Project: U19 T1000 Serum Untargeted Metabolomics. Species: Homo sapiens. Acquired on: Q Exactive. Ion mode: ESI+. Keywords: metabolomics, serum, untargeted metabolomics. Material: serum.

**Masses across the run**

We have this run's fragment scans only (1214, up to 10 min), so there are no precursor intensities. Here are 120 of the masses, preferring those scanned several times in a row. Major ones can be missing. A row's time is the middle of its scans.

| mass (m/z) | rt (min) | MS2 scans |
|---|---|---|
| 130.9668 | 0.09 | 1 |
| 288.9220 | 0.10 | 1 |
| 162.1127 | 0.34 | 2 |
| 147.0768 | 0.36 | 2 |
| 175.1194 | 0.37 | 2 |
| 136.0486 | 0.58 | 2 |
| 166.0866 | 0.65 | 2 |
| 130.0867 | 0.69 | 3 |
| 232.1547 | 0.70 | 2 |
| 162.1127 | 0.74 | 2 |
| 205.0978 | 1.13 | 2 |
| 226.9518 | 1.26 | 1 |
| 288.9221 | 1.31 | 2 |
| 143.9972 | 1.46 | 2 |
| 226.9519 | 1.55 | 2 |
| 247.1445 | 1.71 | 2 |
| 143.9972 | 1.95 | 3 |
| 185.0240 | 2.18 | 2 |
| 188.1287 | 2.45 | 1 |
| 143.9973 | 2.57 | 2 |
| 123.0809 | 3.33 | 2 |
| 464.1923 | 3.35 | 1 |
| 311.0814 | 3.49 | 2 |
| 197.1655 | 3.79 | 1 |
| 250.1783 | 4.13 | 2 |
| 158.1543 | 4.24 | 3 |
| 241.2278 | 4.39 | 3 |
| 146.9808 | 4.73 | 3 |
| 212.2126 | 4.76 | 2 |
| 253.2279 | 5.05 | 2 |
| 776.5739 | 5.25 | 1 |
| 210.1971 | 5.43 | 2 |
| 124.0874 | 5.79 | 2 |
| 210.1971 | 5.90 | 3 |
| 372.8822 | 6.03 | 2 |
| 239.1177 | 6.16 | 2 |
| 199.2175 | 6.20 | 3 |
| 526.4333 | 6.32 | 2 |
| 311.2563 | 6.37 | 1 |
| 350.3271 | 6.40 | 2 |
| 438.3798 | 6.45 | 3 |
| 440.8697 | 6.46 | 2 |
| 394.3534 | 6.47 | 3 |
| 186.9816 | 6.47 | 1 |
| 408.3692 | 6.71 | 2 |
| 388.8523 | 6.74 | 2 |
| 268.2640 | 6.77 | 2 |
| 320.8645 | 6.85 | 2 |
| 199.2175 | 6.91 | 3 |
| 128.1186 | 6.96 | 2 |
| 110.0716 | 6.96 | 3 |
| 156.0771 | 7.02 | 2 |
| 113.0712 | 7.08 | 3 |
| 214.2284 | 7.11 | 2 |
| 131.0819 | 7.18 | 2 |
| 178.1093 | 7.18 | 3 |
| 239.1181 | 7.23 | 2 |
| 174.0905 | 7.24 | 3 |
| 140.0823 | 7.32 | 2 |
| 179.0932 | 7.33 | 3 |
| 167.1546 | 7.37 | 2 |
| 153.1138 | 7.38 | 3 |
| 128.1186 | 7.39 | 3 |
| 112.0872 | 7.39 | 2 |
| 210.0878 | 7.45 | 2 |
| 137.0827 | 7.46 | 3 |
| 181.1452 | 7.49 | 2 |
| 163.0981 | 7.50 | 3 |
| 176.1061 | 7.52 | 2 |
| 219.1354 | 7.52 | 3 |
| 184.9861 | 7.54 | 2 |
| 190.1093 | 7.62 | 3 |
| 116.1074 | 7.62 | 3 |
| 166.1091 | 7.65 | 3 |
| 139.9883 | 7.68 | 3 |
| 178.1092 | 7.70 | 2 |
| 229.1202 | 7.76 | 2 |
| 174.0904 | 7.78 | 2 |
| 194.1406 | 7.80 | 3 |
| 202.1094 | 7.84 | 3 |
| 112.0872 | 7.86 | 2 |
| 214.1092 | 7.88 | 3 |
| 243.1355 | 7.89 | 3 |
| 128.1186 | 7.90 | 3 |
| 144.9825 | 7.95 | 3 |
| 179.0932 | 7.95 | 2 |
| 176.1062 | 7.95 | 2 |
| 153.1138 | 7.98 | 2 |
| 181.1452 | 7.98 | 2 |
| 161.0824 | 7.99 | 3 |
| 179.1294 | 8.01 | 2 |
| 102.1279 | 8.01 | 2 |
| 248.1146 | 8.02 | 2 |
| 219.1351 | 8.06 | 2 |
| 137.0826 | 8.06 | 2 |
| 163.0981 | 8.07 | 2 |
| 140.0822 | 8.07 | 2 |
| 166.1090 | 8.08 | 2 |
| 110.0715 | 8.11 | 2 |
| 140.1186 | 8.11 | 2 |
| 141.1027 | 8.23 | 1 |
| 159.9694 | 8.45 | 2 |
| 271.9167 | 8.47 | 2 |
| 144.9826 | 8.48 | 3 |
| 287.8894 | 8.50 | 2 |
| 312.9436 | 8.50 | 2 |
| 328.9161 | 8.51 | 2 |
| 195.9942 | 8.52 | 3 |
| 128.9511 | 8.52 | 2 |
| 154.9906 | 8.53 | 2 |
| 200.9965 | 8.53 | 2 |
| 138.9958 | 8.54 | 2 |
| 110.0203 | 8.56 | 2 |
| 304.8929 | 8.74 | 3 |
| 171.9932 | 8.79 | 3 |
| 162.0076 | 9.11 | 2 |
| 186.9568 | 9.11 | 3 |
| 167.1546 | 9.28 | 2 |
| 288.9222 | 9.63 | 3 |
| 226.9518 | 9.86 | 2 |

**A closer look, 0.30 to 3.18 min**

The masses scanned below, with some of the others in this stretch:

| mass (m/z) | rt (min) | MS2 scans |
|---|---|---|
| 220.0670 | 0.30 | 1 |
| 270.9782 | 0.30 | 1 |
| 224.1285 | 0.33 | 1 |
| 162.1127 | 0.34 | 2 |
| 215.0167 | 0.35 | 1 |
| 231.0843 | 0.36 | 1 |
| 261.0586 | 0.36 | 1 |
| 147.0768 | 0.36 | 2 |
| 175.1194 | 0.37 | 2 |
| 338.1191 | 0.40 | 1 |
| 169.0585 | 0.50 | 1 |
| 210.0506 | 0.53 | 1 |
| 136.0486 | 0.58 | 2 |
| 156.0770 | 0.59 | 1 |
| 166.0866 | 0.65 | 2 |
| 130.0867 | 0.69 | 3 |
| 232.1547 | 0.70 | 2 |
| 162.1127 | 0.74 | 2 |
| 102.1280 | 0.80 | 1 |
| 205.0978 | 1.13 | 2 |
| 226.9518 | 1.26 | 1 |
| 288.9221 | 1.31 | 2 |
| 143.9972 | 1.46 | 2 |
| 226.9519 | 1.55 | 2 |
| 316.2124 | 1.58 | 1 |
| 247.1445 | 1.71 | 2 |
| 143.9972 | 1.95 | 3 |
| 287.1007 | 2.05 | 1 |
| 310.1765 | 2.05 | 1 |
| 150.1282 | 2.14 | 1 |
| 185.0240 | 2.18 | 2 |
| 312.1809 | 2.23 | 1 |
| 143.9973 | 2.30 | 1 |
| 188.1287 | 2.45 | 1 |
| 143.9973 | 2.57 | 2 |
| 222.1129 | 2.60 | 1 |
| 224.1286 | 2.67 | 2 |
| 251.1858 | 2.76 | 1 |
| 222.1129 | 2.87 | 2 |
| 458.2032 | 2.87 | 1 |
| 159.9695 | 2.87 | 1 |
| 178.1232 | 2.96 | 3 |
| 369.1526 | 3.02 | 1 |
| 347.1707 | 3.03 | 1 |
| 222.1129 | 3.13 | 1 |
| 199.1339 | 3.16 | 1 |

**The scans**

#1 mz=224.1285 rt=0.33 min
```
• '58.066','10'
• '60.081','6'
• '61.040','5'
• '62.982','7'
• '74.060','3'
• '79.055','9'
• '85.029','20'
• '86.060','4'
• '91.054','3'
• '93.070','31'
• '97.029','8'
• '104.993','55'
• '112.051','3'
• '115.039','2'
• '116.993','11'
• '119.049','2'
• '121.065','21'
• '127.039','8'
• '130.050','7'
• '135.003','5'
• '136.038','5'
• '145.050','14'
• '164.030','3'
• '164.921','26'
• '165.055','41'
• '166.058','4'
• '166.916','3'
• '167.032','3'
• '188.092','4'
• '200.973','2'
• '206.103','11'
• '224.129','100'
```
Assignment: Mass differences fit C3H9N to 165.055. Fragments with one fitting formula: 121.065 C8H9O+, 93.070 C7H9+, 85.029 C4H5O2+, 79.055 C6H7+, 58.066 C3H8N+. Often a marker: 85.029 (the acylcarnitine marker); isomers are possible.

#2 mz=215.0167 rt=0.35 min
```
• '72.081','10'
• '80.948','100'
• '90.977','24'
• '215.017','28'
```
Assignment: Reads as inorganic or metal-containing ion.

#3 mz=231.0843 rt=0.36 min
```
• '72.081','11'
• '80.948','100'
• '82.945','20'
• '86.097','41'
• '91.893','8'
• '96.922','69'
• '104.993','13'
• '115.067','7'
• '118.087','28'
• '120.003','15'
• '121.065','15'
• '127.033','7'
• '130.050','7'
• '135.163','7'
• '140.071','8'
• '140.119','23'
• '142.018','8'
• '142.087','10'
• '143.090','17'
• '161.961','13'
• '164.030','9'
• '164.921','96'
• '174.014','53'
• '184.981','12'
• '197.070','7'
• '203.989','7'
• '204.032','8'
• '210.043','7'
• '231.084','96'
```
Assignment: Fragments with one fitting formula: 140.071 C7H10NO2+, 121.065 C8H9O+, 72.081 C4H10N+.

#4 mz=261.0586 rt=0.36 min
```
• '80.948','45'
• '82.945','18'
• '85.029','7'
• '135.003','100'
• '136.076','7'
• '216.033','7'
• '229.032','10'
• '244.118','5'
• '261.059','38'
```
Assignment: Mass differences fit CH4O to 229.032. Ion formula probably C8H14NaO8+. Some main peaks are unassigned, so the spectrum may be mixed.

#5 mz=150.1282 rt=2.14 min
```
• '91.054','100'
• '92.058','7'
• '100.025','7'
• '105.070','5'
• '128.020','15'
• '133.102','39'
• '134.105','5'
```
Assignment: Ion formula C10H16N+; adduct and structure open. Class: Benzene and substituted derivatives.

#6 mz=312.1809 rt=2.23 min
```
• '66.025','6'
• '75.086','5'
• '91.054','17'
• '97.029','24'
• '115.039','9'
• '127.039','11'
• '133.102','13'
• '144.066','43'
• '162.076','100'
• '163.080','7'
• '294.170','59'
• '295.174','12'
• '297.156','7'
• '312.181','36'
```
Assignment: Fragments: 294.170 C16H24NO4+, 162.076 C6H12NO4+. Ion C16H26NO5+, likely [M+H]+ of C16H25NO5; structure open.
Ranked candidates for C16H25NO5 [M+H]+:
- CCC(Cc1ccccc1)NCC(=O)C(O)C(O)C(O)CO (in silico) 9%
- CC(NCC(=O)C(O)C(O)C(O)CO)C(C)c1ccccc1 (in silico) 3%
- not listed 88%

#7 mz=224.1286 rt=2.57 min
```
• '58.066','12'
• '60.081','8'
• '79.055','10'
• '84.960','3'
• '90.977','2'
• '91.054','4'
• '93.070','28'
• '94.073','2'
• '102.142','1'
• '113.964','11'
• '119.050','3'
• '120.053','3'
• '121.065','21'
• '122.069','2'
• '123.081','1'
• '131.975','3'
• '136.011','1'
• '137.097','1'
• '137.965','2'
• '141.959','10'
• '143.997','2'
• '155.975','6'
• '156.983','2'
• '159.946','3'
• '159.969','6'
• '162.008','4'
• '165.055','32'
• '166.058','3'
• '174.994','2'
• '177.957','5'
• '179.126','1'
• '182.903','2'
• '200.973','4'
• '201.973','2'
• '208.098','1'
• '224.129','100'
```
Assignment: Assigned product ions: 165.055 C9H9O3+, 93.070 C7H9+. Ion formula C12H18NO3+; adduct and structure open.

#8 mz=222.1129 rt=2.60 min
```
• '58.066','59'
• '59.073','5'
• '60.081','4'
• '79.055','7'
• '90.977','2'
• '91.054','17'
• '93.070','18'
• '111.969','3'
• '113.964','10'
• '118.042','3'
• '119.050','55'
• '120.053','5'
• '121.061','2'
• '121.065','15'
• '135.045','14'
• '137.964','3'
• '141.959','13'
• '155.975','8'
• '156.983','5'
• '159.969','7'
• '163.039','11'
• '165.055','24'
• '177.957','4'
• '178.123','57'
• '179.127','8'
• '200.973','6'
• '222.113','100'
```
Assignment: Fragments: 178.123 C11H16NO+, 58.066 C3H8N+. Ion formula C12H16NO3+; adduct and structure open.

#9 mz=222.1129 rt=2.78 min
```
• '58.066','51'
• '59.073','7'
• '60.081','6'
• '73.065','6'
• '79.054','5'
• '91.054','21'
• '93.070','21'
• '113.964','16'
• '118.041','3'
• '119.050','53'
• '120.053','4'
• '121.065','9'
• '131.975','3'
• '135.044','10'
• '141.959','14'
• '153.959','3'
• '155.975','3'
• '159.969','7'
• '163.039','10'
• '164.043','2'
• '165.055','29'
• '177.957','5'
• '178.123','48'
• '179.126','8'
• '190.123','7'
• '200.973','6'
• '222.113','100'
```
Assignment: Ion formula C12H16NO3+; adduct and structure open.

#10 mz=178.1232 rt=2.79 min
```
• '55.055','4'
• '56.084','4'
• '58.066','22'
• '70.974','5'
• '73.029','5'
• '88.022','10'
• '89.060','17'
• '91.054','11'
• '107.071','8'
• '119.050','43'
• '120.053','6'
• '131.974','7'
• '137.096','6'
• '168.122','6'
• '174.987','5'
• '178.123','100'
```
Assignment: Fragment formulas: 119.050 C8H7O+, 58.066 C3H8N+. Ion formula C11H16NO+; adduct and structure open.
Ranked candidates for C11H16NO [M]+:
- trimethyl(phenacyl)azanium, C[N+](C)(C)CC(=O)c1ccccc1 26%
- (2-formylphenyl)methyl-trimethylazanium, C[N+](C)(C)Cc1ccccc1C=O 26%
- (3-formylphenyl)methyl-trimethylazanium, C[N+](C)(C)Cc1cccc(C=O)c1 10%
- (4-formylphenyl)methyl-trimethylazanium, C[N+](C)(C)Cc1ccc(C=O)cc1 6%
- not listed 32%

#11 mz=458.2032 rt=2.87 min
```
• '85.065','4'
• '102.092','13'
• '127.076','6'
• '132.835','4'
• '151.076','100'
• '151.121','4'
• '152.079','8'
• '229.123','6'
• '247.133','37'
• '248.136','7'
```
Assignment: Peaks explained: 247.133 C15H19O3+, 151.076 C9H11O2+. Ion C21H32NO10+, likely [M+NH4]+ of C21H28O10; structure open.
Ranked candidates for C21H28O10 [M+NH4]+:
- gamma-CEHC glucuronide, Cc1c(OC2OC(C(=O)O)C(O)C(O)C2O)cc2c(c1C)OC(C)(CCC(=O)O)CC2 45%
- not listed 55%

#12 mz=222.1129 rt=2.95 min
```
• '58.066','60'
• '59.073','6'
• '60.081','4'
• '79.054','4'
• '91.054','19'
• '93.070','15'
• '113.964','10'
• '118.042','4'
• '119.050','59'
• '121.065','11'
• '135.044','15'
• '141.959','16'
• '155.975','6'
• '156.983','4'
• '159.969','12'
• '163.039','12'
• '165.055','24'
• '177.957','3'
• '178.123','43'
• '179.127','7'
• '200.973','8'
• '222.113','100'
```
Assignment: Ion formula C12H16NO3+; adduct and structure open.

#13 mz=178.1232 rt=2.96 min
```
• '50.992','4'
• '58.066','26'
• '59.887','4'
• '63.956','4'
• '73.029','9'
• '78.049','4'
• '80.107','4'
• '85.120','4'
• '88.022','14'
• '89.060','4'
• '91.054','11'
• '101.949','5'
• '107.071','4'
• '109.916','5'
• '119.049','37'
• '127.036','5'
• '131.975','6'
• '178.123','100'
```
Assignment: Ion formula C11H16NO+; adduct and structure open.
Ranked candidates for C11H16NO [M]+:
- trimethyl(phenacyl)azanium, C[N+](C)(C)CC(=O)c1ccccc1 26%
- (2-formylphenyl)methyl-trimethylazanium, C[N+](C)(C)Cc1ccccc1C=O 26%
- (3-formylphenyl)methyl-trimethylazanium, C[N+](C)(C)Cc1cccc(C=O)c1 10%
- (4-formylphenyl)methyl-trimethylazanium, C[N+](C)(C)Cc1ccc(C=O)cc1 6%
- not listed 32%

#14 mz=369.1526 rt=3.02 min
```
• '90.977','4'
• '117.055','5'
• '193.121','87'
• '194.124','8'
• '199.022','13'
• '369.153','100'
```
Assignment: Ion C16H26NaO8+, likely [M+Na]+ of C16H26O8; structure open.

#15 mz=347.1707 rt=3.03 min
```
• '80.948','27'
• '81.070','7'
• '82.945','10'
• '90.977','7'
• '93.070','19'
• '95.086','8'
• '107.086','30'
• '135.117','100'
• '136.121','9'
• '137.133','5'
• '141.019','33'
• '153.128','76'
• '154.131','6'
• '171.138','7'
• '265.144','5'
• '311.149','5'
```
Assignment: Comes out with scan 14, and the two masses fit one molecule, C16H26O8, as [M+Na]+ there and [M+H]+ here. So this ion is probably C16H27O8+.

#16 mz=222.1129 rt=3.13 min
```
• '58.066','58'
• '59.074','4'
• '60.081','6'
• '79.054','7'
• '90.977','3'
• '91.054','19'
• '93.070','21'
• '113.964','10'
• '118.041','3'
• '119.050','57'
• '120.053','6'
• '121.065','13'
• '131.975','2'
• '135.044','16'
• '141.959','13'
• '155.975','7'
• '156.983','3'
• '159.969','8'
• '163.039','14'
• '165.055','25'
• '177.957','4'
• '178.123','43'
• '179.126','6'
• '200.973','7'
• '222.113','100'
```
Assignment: Ion formula C12H16NO3+; adduct and structure open.

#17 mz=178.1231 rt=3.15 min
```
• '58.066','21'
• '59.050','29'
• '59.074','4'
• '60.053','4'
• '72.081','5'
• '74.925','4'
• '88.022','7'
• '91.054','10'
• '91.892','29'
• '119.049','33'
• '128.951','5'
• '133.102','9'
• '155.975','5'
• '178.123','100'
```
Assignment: Ion formula C11H16NO+; adduct and structure open.
Ranked candidates for C11H16NO [M]+:
- (2-formylphenyl)methyl-trimethylazanium, C[N+](C)(C)Cc1ccccc1C=O 13%
- trimethyl(phenacyl)azanium, C[N+](C)(C)CC(=O)c1ccccc1 9%
- [(E)-2-(4-hydroxyphenyl)ethenyl]-trimethylazanium, C[N+](C)(C)C=Cc1ccc(O)cc1 3%
- not listed 75%

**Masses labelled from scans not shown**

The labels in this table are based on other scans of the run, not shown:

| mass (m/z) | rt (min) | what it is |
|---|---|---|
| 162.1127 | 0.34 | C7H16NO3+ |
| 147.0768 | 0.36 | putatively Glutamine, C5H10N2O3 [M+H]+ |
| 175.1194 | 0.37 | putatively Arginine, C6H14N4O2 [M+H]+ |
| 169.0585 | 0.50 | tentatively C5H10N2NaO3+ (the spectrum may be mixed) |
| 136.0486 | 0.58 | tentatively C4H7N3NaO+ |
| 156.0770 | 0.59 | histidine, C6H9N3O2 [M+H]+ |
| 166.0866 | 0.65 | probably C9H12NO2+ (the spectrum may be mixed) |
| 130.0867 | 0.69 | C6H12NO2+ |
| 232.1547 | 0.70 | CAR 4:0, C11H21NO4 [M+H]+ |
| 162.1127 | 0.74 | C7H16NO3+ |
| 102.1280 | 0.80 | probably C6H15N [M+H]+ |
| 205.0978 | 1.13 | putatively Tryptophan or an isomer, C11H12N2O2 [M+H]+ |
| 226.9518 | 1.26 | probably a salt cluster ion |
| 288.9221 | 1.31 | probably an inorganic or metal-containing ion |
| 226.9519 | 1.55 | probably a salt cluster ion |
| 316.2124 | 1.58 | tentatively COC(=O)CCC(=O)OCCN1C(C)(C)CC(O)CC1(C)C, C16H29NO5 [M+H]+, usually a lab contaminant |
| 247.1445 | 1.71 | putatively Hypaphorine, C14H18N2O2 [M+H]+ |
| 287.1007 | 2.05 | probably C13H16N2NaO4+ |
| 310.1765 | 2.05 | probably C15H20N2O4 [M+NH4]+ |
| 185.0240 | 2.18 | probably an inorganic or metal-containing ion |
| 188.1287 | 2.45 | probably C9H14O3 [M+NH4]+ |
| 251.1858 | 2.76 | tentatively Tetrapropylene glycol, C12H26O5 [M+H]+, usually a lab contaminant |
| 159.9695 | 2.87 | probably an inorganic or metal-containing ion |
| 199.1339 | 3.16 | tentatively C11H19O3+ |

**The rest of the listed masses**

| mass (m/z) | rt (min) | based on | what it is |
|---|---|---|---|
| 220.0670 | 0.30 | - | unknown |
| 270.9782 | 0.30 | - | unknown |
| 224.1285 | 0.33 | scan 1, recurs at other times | unknown (perhaps background, or a peak's tail) |
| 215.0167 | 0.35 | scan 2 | probably an inorganic or metal-containing ion |
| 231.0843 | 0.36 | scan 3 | unknown |
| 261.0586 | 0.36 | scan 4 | tentatively C8H14NaO8+ (the spectrum may be mixed) |
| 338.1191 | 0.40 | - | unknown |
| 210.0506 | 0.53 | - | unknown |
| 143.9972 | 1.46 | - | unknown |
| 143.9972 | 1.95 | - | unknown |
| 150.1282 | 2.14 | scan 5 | C10H16N+ |
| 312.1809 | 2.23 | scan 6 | probably C16H25NO5 [M+H]+ |
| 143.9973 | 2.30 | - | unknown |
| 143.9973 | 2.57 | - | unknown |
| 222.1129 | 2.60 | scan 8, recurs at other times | C12H16NO3+ (perhaps background, or a peak's tail) |
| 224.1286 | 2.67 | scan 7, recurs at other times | C12H18NO3+ (perhaps background, or a peak's tail) |
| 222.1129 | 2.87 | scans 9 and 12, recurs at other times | C12H16NO3+ (perhaps background, or a peak's tail) |
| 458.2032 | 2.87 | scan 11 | probably C21H28O10 [M+NH4]+ |
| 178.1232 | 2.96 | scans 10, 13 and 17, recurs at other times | C11H16NO+ (perhaps background, or a peak's tail) |
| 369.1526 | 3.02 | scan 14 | probably C16H26O8 [M+Na]+ |
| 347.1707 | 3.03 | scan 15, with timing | probably [M+H]+ of the molecule that gives 369.1526 (C16H26O8) |
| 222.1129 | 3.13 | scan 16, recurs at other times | C12H16NO3+ (perhaps background, or a peak's tail) |

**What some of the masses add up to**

- At 3.02 min, 2 masses probably come from one molecule, C16H26O8: 369.1526 [M+Na]+ and 347.1707 [M+H]+.